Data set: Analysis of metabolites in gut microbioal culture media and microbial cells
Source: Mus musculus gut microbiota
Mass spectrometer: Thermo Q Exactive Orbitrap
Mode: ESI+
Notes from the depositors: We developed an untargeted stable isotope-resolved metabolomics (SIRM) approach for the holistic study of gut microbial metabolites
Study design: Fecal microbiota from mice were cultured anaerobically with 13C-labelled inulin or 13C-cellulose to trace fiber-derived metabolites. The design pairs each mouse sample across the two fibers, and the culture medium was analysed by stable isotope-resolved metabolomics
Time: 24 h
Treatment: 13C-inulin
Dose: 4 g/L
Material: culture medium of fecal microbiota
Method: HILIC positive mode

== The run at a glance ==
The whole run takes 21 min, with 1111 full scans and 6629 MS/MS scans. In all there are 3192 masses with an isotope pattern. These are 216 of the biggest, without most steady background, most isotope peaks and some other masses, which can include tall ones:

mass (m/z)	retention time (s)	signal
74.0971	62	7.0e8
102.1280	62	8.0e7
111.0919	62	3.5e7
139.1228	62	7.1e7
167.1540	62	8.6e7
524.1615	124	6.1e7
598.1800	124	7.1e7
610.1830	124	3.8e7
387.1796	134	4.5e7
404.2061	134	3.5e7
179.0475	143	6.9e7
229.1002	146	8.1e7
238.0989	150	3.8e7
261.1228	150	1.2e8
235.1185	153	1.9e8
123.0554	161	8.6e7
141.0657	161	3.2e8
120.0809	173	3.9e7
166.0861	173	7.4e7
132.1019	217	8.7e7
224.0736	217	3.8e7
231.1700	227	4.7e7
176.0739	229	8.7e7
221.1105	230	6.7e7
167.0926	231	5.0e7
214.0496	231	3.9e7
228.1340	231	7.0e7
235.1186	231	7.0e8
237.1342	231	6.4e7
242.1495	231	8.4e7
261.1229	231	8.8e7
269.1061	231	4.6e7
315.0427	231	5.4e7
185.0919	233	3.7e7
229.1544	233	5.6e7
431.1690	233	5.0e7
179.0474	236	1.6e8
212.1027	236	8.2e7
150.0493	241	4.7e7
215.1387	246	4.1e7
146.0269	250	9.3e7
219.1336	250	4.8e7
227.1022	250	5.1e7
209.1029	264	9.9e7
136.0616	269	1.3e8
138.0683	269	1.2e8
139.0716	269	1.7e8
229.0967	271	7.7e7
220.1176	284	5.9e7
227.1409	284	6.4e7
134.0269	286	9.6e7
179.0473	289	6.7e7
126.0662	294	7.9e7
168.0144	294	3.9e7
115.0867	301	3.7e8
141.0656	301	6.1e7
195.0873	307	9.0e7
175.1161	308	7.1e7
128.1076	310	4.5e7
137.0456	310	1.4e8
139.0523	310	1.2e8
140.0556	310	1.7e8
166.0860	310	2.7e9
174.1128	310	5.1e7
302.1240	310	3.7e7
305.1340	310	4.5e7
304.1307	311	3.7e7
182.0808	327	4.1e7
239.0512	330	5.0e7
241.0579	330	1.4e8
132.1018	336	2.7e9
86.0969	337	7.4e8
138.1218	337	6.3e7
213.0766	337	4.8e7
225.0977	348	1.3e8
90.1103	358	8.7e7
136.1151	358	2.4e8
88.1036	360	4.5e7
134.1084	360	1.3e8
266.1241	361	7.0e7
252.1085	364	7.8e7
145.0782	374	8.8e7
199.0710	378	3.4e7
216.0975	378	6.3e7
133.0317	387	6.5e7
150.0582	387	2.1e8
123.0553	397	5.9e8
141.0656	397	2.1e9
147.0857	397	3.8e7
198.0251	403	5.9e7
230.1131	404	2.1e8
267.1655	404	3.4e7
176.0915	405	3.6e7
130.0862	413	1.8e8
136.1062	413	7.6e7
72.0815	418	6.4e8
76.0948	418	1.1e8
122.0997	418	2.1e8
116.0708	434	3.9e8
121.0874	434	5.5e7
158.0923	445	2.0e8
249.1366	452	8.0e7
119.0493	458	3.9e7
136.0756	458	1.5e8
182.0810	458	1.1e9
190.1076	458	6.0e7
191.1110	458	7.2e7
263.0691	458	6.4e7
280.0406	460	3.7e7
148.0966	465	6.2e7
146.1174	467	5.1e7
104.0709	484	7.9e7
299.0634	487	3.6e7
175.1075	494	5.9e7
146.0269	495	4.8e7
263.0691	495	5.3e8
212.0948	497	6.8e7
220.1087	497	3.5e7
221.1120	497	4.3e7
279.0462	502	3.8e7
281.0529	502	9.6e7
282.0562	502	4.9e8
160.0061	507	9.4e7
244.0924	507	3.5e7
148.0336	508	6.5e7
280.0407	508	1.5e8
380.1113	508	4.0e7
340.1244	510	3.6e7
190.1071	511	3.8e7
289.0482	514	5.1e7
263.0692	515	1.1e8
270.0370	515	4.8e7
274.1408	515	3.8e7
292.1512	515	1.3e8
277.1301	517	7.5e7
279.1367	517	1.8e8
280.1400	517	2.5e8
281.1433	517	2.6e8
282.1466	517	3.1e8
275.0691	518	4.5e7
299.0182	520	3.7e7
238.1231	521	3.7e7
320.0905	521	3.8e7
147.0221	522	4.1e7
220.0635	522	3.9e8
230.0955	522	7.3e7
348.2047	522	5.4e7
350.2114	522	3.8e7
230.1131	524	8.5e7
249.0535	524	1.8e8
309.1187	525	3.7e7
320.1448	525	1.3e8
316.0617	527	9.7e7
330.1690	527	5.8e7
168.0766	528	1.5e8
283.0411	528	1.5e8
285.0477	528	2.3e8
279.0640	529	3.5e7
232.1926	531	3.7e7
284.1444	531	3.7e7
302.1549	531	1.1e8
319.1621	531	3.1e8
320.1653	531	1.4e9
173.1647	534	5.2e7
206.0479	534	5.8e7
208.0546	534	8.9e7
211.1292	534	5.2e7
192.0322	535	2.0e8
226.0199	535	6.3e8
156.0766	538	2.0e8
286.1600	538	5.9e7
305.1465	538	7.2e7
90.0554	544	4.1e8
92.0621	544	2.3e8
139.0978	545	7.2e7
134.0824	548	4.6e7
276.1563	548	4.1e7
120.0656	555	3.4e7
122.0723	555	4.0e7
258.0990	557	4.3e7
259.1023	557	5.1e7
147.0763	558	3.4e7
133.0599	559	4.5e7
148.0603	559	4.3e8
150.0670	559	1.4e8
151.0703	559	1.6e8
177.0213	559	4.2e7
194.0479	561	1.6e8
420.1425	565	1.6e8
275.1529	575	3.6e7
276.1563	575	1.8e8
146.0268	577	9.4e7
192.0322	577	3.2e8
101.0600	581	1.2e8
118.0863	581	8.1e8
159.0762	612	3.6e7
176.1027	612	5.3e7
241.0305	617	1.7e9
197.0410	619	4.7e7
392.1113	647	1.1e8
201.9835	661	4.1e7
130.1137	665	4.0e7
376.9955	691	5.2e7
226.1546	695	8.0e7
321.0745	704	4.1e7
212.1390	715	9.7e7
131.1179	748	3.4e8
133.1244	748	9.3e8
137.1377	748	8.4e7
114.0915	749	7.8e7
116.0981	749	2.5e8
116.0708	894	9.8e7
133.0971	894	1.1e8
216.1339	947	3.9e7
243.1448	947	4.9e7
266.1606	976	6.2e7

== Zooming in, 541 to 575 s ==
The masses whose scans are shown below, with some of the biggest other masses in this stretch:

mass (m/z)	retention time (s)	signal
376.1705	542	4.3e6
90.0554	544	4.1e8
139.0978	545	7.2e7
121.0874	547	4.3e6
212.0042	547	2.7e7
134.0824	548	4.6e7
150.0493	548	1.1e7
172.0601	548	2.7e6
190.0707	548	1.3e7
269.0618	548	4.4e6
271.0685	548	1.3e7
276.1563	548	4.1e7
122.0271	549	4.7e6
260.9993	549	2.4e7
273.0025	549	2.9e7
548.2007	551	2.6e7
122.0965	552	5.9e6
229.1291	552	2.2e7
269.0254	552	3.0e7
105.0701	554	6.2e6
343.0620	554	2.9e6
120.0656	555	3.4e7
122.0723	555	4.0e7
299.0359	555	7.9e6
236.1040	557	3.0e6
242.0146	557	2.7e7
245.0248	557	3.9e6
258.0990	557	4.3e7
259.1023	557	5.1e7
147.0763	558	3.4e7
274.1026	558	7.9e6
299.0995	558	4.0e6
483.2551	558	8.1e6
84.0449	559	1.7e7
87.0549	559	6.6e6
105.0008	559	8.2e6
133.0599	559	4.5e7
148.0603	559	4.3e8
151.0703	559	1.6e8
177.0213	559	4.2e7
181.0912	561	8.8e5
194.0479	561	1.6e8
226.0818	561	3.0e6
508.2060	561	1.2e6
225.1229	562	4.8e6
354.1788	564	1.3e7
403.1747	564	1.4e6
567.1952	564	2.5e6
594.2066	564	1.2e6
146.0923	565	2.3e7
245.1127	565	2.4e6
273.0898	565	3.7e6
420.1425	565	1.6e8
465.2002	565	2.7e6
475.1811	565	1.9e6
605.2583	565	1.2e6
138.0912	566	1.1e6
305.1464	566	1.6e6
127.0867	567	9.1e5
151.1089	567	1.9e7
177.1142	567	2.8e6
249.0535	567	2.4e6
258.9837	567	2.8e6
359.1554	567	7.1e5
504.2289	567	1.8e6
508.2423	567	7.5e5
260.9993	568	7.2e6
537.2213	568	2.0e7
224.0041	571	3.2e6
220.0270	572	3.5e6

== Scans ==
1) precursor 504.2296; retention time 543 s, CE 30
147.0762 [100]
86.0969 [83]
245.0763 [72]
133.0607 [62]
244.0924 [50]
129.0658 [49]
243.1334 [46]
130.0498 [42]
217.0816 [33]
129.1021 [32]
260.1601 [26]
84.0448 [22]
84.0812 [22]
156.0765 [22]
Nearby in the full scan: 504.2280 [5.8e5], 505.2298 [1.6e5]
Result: Composition C20H34N5O10+; not identified further. Estimated probability 0.99.
Peak formulas, by exact mass:
  84.0448 = C4H6NO+
  84.0812 = C5H10N+
  86.0969 = C5H12N+
  129.0658 = C5H9N2O2+
  129.1021 = C6H13N2O+
  130.0498 = C5H8NO3+
  133.0607 = C4H9N2O3+
  147.0762 = C5H11N2O3+
  156.0765 = C6H10N3O2+
  217.0816 = C8H13N2O5+
  243.1334 = C11H19N2O4+
  244.0924 = C9H14N3O5+
  245.0763 = C9H13N2O6+
  260.1601 = C11H22N3O4+

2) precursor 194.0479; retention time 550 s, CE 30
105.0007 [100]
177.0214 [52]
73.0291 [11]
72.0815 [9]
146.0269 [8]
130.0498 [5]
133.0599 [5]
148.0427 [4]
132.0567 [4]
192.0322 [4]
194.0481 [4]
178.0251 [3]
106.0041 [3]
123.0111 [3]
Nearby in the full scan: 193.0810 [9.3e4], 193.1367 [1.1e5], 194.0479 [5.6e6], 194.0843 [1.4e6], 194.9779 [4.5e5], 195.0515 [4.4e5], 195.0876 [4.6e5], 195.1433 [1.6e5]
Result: Composition C6H12NO4S+; not identified further. Estimated probability 1.00. Likely class: Carboxylic acids and derivatives.
Peak formulas, by exact mass:
  72.0815 = C4H10N+
  73.0291 = C3H5O2+
  105.0007 = C3H5O2S+ (loss of C3H7NO2)
  130.0498 = C5H8NO3+ (loss of CH4OS)
  146.0269 = C5H8NO2S+ (loss of CH4O2)
  148.0427 = C5H10NO2S+ (loss of CH2O2)
  177.0214 = C6H9O4S+ (loss of NH3)
  194.0481 = C6H12NO4S+ (precursor)

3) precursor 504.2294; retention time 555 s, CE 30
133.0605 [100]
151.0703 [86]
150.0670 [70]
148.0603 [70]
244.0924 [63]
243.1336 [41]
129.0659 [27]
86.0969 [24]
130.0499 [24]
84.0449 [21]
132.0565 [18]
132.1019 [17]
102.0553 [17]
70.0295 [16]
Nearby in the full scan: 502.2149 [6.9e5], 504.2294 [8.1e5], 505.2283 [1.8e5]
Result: Likely formula C20H33N5O10 ([M+H]+, ion C20H34N5O10+). This scan alone may not settle the call. Estimated probability 0.90.
Peak formulas, by exact mass:
  70.0295 = C3H4NO+
  84.0449 = C4H6NO+
  86.0969 = C5H12N+
  102.0553 = C4H8NO2+
  129.0659 = C5H9N2O2+
  130.0499 = C5H8NO3+
  132.0565 = C7H6N3+
  132.1019 = C6H14NO2+
  133.0605 = C4H9N2O3+
  148.0603 = C5H10NO4+
  150.0670 = C7H8N3O+
  243.1336 = C11H19N2O4+
  244.0924 = C9H14N3O5+

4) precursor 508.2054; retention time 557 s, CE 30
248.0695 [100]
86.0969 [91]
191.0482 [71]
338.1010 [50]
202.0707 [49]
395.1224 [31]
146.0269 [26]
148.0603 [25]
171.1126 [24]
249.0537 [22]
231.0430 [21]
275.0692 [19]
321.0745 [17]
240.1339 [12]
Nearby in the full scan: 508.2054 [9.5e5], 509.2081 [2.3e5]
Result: Fragments with one fitting formula: 86.0969 C5H12N+.

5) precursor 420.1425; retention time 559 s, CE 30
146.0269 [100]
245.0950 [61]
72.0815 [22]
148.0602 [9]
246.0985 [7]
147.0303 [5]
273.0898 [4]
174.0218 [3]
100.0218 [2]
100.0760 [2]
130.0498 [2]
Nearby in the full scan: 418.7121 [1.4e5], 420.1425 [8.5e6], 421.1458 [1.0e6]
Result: Likely formula C16H25N3O8S ([M+H]+, ion C16H26N3O8S+). Estimated probability 0.94. Likely class: Carboxylic acids and derivatives.
Peak formulas, by exact mass:
  72.0815 = C4H10N+
  146.0269 = C5H8NO2S+
  148.0602 = C5H10NO4+
  245.0950 = C10H17N2O3S+
  273.0898 = C11H17N2O4S+

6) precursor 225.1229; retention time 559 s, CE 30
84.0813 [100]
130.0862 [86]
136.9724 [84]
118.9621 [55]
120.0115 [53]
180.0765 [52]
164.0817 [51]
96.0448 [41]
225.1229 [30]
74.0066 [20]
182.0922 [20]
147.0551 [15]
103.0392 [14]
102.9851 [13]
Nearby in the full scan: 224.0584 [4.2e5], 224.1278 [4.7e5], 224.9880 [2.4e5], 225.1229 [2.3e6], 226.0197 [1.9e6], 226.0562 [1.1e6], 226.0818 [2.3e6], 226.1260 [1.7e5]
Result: Ion formula probably C11H17N2O3+.

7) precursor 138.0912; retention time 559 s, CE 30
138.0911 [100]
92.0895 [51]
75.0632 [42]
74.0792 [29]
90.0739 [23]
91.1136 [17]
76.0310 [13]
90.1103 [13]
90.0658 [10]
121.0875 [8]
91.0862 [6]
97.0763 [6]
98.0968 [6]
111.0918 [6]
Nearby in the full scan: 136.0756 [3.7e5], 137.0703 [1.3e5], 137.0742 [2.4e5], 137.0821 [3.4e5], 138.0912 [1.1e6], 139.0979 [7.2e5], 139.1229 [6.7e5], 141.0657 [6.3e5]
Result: Likely formula C8H11NO ([M+H]+, ion C8H12NO+).

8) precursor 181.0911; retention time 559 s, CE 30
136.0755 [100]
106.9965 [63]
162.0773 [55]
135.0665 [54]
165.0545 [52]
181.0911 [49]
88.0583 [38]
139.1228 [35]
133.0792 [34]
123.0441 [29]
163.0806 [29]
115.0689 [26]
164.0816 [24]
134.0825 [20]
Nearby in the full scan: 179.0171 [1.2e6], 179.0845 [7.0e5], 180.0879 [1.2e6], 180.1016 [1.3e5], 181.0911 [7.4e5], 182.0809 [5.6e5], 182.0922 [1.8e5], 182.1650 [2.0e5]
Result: Mass differences fit H2O to 163.0806.

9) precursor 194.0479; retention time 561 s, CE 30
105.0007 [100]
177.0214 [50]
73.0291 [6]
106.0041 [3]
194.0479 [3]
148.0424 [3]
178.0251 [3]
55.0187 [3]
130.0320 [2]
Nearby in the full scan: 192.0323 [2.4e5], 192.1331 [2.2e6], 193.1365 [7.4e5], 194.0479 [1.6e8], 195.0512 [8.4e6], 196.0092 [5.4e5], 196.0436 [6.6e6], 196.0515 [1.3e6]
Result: Composition C6H12NO4S+; not identified further. Estimated probability 1.00. Likely class: Carboxylic acids and derivatives.
Peak formulas, by exact mass:
  73.0291 = C3H5O2+
  105.0007 = C3H5O2S+ (loss of C3H7NO2)
  177.0214 = C6H9O4S+ (loss of NH3)
  194.0479 = C6H12NO4S+ (precursor)

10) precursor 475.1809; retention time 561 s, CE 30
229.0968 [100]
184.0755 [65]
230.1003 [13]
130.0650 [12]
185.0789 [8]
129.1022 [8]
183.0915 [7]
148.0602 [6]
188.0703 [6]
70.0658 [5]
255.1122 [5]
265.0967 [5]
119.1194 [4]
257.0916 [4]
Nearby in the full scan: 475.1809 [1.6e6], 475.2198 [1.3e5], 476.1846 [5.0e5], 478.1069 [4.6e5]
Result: Fragments with one fitting formula: 130.0650 C9H8N+, 129.1022 C6H13N2O+, 70.0658 C4H8N+.

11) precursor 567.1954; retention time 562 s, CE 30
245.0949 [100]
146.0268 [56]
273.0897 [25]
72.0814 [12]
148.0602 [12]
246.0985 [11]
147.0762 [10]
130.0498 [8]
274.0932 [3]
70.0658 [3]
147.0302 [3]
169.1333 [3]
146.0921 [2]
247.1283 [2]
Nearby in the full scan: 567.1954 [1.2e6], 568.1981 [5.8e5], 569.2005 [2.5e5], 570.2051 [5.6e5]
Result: Fragments with one fitting formula: 147.0762 C5H11N2O3+, 130.0498 C5H8NO3+, 72.0814 C4H10N+.

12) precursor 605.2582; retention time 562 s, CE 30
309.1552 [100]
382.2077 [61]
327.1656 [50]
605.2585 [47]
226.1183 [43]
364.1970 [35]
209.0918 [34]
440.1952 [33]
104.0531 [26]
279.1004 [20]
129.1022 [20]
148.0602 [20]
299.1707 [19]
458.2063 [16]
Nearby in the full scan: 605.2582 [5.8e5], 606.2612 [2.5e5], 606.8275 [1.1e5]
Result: Fragments with one fitting formula: 129.1022 C6H13N2O+.

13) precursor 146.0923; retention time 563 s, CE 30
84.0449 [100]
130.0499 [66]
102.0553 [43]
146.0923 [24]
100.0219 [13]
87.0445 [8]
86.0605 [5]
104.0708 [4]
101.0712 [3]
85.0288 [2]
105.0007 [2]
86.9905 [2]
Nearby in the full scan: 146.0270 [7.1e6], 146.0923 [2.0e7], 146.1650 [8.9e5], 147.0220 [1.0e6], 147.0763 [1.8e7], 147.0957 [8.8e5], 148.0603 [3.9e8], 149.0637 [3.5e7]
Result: Likely formula C5H11N3O2 ([M+H]+, ion C5H12N3O2+). Estimated probability 0.98. Likely class: Carboxylic acids and derivatives.
Peak formulas, by exact mass:
  84.0449 = C4H6NO+ (loss of CH6N2O)
  86.0605 = C4H8NO+ (loss of CH4N2O)
  87.0445 = C4H7O2+ (loss of CH5N3)
  102.0553 = C4H8NO2+ (loss of CH4N2)
  104.0708 = C4H10NO2+ (loss of CH2N2)
  146.0923 = C5H12N3O2+ (precursor)
Structure candidates for C5H11N3O2 [M+H]+, most likely first:
  0.38 4-guanidinobutanoic acid, NC(N)=NCCCC(=O)O
  0.62 other

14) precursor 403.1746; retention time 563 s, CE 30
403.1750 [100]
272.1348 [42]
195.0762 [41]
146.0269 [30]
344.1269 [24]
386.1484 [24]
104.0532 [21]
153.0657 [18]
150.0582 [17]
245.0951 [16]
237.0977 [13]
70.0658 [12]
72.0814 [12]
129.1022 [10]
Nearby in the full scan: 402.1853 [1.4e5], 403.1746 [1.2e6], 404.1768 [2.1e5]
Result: Mass differences fit NH3 to 386.1484. Fragments with one fitting formula: 153.0657 C7H9N2O2+, 129.1022 C6H13N2O+, 72.0814 C4H10N+, 70.0658 C4H8N+. Candidate ion formulas, none certain: C15H27N6O5S+, score 0.20.

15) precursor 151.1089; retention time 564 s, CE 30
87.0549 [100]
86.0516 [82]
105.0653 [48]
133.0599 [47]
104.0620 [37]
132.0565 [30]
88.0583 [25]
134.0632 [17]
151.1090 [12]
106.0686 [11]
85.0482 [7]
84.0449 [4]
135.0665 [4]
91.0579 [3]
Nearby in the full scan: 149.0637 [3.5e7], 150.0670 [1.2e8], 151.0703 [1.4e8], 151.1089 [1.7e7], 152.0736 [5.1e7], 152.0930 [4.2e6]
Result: Fragments with one fitting formula: 105.0653 C3H9N2O2+. The spectrum may be mixed.

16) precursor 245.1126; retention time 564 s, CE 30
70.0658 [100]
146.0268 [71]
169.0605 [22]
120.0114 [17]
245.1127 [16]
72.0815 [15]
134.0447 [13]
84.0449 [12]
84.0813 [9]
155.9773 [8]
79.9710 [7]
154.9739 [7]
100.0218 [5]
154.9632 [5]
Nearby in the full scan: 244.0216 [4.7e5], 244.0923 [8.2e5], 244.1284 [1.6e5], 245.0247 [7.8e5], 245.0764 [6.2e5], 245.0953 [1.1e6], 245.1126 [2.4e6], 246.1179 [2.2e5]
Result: Likely formula C10H16N2O5 ([M+H]+, ion C10H17N2O5+). Estimated probability 0.98. Likely class: Carboxylic acids and derivatives.
Peak formulas, by exact mass:
  70.0658 = C4H8N+
  72.0815 = C4H10N+
  84.0449 = C4H6NO+
  84.0813 = C5H10N+
  134.0447 = C4H8NO4+
  169.0605 = C7H9N2O3+ (loss of C3H8O2)
  245.1127 = C10H17N2O5+ (precursor)
Structure candidates for C10H16N2O5 [M+H]+, most likely first:
  0.50 Prolylglutamic acid, O=C(O)CCC(NC(=O)C1CCCN1)C(=O)O
  0.50 other

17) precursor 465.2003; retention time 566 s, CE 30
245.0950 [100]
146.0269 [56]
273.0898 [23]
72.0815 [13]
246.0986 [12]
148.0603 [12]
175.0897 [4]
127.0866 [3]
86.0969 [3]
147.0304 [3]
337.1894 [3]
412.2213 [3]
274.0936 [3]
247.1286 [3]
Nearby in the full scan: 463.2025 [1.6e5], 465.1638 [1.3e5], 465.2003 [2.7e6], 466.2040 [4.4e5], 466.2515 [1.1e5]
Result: Fragments with one fitting formula: 72.0815 C4H10N+. Candidate ion formulas, none certain: C18H33N4O8S+, score 0.10.

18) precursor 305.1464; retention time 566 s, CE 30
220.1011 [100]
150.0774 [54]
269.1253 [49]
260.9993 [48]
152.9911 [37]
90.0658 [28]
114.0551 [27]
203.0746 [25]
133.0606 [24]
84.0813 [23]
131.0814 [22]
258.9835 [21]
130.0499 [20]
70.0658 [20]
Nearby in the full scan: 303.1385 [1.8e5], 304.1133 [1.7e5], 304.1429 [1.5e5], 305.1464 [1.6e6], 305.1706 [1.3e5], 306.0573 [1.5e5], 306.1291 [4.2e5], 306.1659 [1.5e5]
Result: Ion formula probably C11H21N4O6+. Another ion of the same compound would help confirm this. Estimated probability 0.56.
Peak formulas, by exact mass:
  70.0658 = C4H8N+
  84.0813 = C5H10N+
  114.0551 = C5H8NO2+
  130.0499 = C5H8NO3+
  131.0814 = C5H11N2O2+
  133.0606 = C4H9N2O3+
  269.1253 = C11H17N4O4+ (loss of 2 H2O)

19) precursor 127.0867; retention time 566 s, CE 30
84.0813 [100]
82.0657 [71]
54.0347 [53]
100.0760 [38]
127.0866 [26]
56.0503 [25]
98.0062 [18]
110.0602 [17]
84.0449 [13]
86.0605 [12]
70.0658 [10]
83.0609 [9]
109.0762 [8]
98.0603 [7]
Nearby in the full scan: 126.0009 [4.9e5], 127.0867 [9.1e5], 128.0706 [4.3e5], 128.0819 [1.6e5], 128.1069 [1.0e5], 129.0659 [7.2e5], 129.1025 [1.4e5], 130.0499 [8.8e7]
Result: Likely formula C6H10N2O ([M+H]+, ion C6H11N2O+). Estimated probability 0.80.
Peak formulas, by exact mass:
  54.0347 = C3H4N+ (loss of C3H7NO)
  56.0503 = C3H6N+ (loss of C3H5NO)
  70.0658 = C4H8N+ (loss of C2H3NO)
  82.0657 = C5H8N+ (loss of CH3NO)
  83.0609 = C4H7N2+ (loss of C2H4O)
  84.0449 = C4H6NO+ (loss of C2H5N)
  84.0813 = C5H10N+ (loss of HNCO)
  86.0605 = C4H8NO+ (loss of C2H3N)
  98.0603 = C5H8NO+ (loss of CH3N)
  100.0760 = C5H10NO+ (loss of HCN)
  109.0762 = C6H9N2+ (loss of H2O)
  110.0602 = C6H8NO+ (loss of NH3)
  127.0866 = C6H11N2O+ (precursor)

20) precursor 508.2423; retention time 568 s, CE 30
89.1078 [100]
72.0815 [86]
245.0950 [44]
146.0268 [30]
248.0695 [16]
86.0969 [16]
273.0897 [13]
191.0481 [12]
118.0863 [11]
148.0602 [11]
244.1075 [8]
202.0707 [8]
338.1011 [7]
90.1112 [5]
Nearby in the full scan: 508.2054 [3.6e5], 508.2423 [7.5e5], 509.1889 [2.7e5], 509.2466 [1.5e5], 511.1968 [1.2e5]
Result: Fragments with one fitting formula: 118.0863 C5H12NO2+, 89.1078 C4H13N2+, 86.0969 C5H12N+, 72.0815 C4H10N+.

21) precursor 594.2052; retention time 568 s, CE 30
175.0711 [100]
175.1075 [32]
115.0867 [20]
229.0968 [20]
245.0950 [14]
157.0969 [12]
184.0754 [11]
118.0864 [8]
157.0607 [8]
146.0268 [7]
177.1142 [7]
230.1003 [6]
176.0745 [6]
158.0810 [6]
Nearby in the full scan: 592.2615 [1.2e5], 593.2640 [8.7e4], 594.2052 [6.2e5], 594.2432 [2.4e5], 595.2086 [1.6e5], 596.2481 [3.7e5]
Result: Fragments with one fitting formula: 158.0810 C7H12NO3+, 157.0607 C6H9N2O3+, 118.0864 C5H12NO2+, 115.0867 C5H11N2O+. Candidate ion formulas, none certain: C34H32N3O5S+, score 0.12.

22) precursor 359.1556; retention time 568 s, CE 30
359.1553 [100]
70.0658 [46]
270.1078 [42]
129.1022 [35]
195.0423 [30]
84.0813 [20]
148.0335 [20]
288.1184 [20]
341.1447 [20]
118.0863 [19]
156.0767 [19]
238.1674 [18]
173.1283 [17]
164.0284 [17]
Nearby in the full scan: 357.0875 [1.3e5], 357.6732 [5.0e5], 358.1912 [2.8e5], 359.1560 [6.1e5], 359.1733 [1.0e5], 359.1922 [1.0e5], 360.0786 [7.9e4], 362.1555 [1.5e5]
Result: Ion formula probably C14H23N4O7+. This spectrum alone may not be enough to confirm it. Estimated probability 0.72.
Peak formulas, by exact mass:
  70.0658 = C4H8N+
  84.0813 = C5H10N+
  118.0863 = C5H12NO2+
  129.1022 = C6H13N2O+
  156.0767 = C6H10N3O2+
  173.1283 = C8H17N2O2+
  238.1674 = C13H22N2O2+•
  270.1078 = C11H16N3O5+ (loss of C3H7NO2)
  288.1184 = C11H18N3O6+ (loss of C3H5NO)
  341.1447 = C14H21N4O6+ (loss of H2O)
  359.1553 = C14H23N4O7+ (precursor)
Structure candidates for C14H22N4O7 [M+H]+, most likely first:
  0.44 Pro-Glu-Asn, NC(=O)CC(NC(=O)C(CCC(=O)O)NC(=O)C1CCCN1)C(=O)O
  0.56 other

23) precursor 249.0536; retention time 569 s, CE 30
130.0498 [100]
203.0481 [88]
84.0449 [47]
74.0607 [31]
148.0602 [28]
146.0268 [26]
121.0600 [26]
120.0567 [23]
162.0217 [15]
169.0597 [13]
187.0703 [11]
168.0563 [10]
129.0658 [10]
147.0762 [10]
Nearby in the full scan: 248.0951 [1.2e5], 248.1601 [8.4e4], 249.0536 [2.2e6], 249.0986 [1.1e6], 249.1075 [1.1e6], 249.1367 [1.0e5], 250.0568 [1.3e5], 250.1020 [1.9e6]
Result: Ion formula probably C8H13N2O5S+. Estimated probability 0.82. The spectrum may be mixed.
Peak formulas, by exact mass:
  74.0607 = C3H8NO+
  84.0449 = C4H6NO+
  120.0567 = C8H8O+•
  121.0600 = C3H9N2O3+
  129.0658 = C5H9N2O2+
  130.0498 = C5H8NO3+
  146.0268 = C5H8NO2S+
  147.0762 = C5H11N2O3+
  148.0602 = C5H10NO4+
  162.0217 = C5H8NO3S+ (loss of C3H5NO2)
  203.0481 = C7H11N2O3S+ (loss of CH2O2)

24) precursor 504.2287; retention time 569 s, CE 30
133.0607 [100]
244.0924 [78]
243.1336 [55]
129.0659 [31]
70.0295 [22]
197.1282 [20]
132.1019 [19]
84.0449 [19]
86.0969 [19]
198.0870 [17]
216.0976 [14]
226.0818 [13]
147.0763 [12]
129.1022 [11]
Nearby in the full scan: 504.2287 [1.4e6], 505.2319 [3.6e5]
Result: Likely formula C20H33N5O10 ([M+H]+, ion C20H34N5O10+). Estimated probability 0.95.
Peak formulas, by exact mass:
  70.0295 = C3H4NO+
  84.0449 = C4H6NO+
  86.0969 = C5H12N+
  129.0659 = C5H9N2O2+
  129.1022 = C6H13N2O+
  132.1019 = C6H14NO2+
  133.0607 = C4H9N2O3+
  147.0763 = C5H11N2O3+
  197.1282 = C10H17N2O2+
  198.0870 = C8H12N3O3+
  216.0976 = C8H14N3O4+
  226.0818 = C9H12N3O4+
  243.1336 = C11H19N2O4+
  244.0924 = C9H14N3O5+

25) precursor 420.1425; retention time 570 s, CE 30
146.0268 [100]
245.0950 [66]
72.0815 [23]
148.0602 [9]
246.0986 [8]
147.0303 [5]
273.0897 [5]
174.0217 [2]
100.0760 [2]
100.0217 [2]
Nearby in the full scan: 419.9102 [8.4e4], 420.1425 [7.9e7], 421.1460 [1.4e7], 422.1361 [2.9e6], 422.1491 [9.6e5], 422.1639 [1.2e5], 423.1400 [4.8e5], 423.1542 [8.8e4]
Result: Likely formula C16H25N3O8S ([M+H]+, ion C16H26N3O8S+). Estimated probability 0.94. Likely class: Carboxylic acids and derivatives.
Peak formulas, by exact mass:
  72.0815 = C4H10N+
  146.0268 = C5H8NO2S+
  148.0602 = C5H10NO4+
  245.0950 = C10H17N2O3S+
  273.0897 = C11H17N2O4S+

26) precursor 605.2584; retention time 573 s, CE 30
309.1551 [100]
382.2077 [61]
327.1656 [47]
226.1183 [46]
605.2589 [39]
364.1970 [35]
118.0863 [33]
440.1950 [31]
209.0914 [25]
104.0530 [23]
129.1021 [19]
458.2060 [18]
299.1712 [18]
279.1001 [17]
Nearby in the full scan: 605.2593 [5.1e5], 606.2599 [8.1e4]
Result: Fragments with one fitting formula: 129.1021 C6H13N2O+, 118.0863 C5H12NO2+. Candidate ion formulas, none certain: C33H38FN4O4S+, score 0.13.

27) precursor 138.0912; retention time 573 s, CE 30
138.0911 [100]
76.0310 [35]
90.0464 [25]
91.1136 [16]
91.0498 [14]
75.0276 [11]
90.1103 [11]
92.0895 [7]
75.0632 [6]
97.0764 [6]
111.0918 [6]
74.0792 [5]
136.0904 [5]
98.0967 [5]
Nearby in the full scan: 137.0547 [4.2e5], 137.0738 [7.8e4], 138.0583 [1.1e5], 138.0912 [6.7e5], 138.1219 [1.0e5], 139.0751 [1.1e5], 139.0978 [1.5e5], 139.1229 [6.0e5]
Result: Likely formula C8H11NO ([M+H]+, ion C8H12NO+).

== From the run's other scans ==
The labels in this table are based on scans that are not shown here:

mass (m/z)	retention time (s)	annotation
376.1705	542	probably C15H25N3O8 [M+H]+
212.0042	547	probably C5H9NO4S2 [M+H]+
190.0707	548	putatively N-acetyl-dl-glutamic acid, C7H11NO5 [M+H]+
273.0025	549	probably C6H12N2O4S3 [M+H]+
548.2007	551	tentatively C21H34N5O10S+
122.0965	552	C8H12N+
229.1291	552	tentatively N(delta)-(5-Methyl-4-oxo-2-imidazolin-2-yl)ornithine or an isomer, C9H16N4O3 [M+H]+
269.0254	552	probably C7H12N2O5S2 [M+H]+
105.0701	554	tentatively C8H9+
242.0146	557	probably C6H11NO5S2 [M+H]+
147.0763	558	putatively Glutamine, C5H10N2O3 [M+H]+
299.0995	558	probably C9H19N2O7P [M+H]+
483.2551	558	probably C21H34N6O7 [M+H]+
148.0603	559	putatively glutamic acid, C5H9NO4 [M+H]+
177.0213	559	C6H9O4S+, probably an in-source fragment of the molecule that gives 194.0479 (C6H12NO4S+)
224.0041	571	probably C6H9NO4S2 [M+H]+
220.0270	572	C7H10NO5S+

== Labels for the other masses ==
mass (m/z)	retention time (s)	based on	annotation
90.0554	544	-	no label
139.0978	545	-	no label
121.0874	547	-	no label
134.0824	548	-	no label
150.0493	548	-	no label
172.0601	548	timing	probably [M+H-H2O]+ of the molecule that gives 190.0707 (putatively N-acetyl-dl-glutamic acid)
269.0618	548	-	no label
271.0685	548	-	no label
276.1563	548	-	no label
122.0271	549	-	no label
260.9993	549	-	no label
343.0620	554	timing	probably [M+2Na-H]+ of the molecule that gives 299.0995 (C9H19N2O7P)
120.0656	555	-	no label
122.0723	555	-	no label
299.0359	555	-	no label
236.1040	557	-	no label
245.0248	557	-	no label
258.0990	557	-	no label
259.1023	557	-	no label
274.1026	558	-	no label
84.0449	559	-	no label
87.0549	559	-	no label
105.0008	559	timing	probably an in-source fragment of the molecule that gives 194.0479 (C6H12NO4S+)
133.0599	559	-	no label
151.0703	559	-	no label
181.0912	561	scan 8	no label
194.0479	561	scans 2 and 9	C6H12NO4S+
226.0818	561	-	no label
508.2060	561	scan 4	no label
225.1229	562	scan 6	tentatively C11H17N2O3+
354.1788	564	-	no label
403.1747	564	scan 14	no label
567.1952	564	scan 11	no label
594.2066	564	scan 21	no label
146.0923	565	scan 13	probably C5H11N3O2 [M+H]+
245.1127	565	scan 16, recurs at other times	probably C10H16N2O5 [M+H]+ (perhaps background, or a peak's tail)
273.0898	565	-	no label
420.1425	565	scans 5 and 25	probably C16H25N3O8S [M+H]+
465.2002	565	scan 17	no label
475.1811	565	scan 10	no label
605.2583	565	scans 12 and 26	no label
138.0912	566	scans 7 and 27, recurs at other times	probably C8H11NO [M+H]+ (perhaps background, or a peak's tail)
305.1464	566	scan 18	tentatively C11H21N4O6+
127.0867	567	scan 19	probably C6H10N2O [M+H]+
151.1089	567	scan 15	no label
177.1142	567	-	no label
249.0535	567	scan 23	tentatively C8H13N2O5S+ (the spectrum may be mixed)
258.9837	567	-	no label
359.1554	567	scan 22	tentatively C14H23N4O7+
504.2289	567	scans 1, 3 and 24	probably C20H33N5O10 [M+H]+
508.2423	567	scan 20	no label
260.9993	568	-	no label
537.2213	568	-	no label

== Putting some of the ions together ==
- At 548 s, 2 masses probably come from one molecule, putatively N-acetyl-dl-glutamic acid (C7H11NO5): 190.0707 [M+H]+ and 172.0601 [M+H-H2O]+.
- At 558 s, 2 masses probably come from one molecule, C9H19N2O7P: 299.0995 [M+H]+ and 343.0620 [M+2Na-H]+.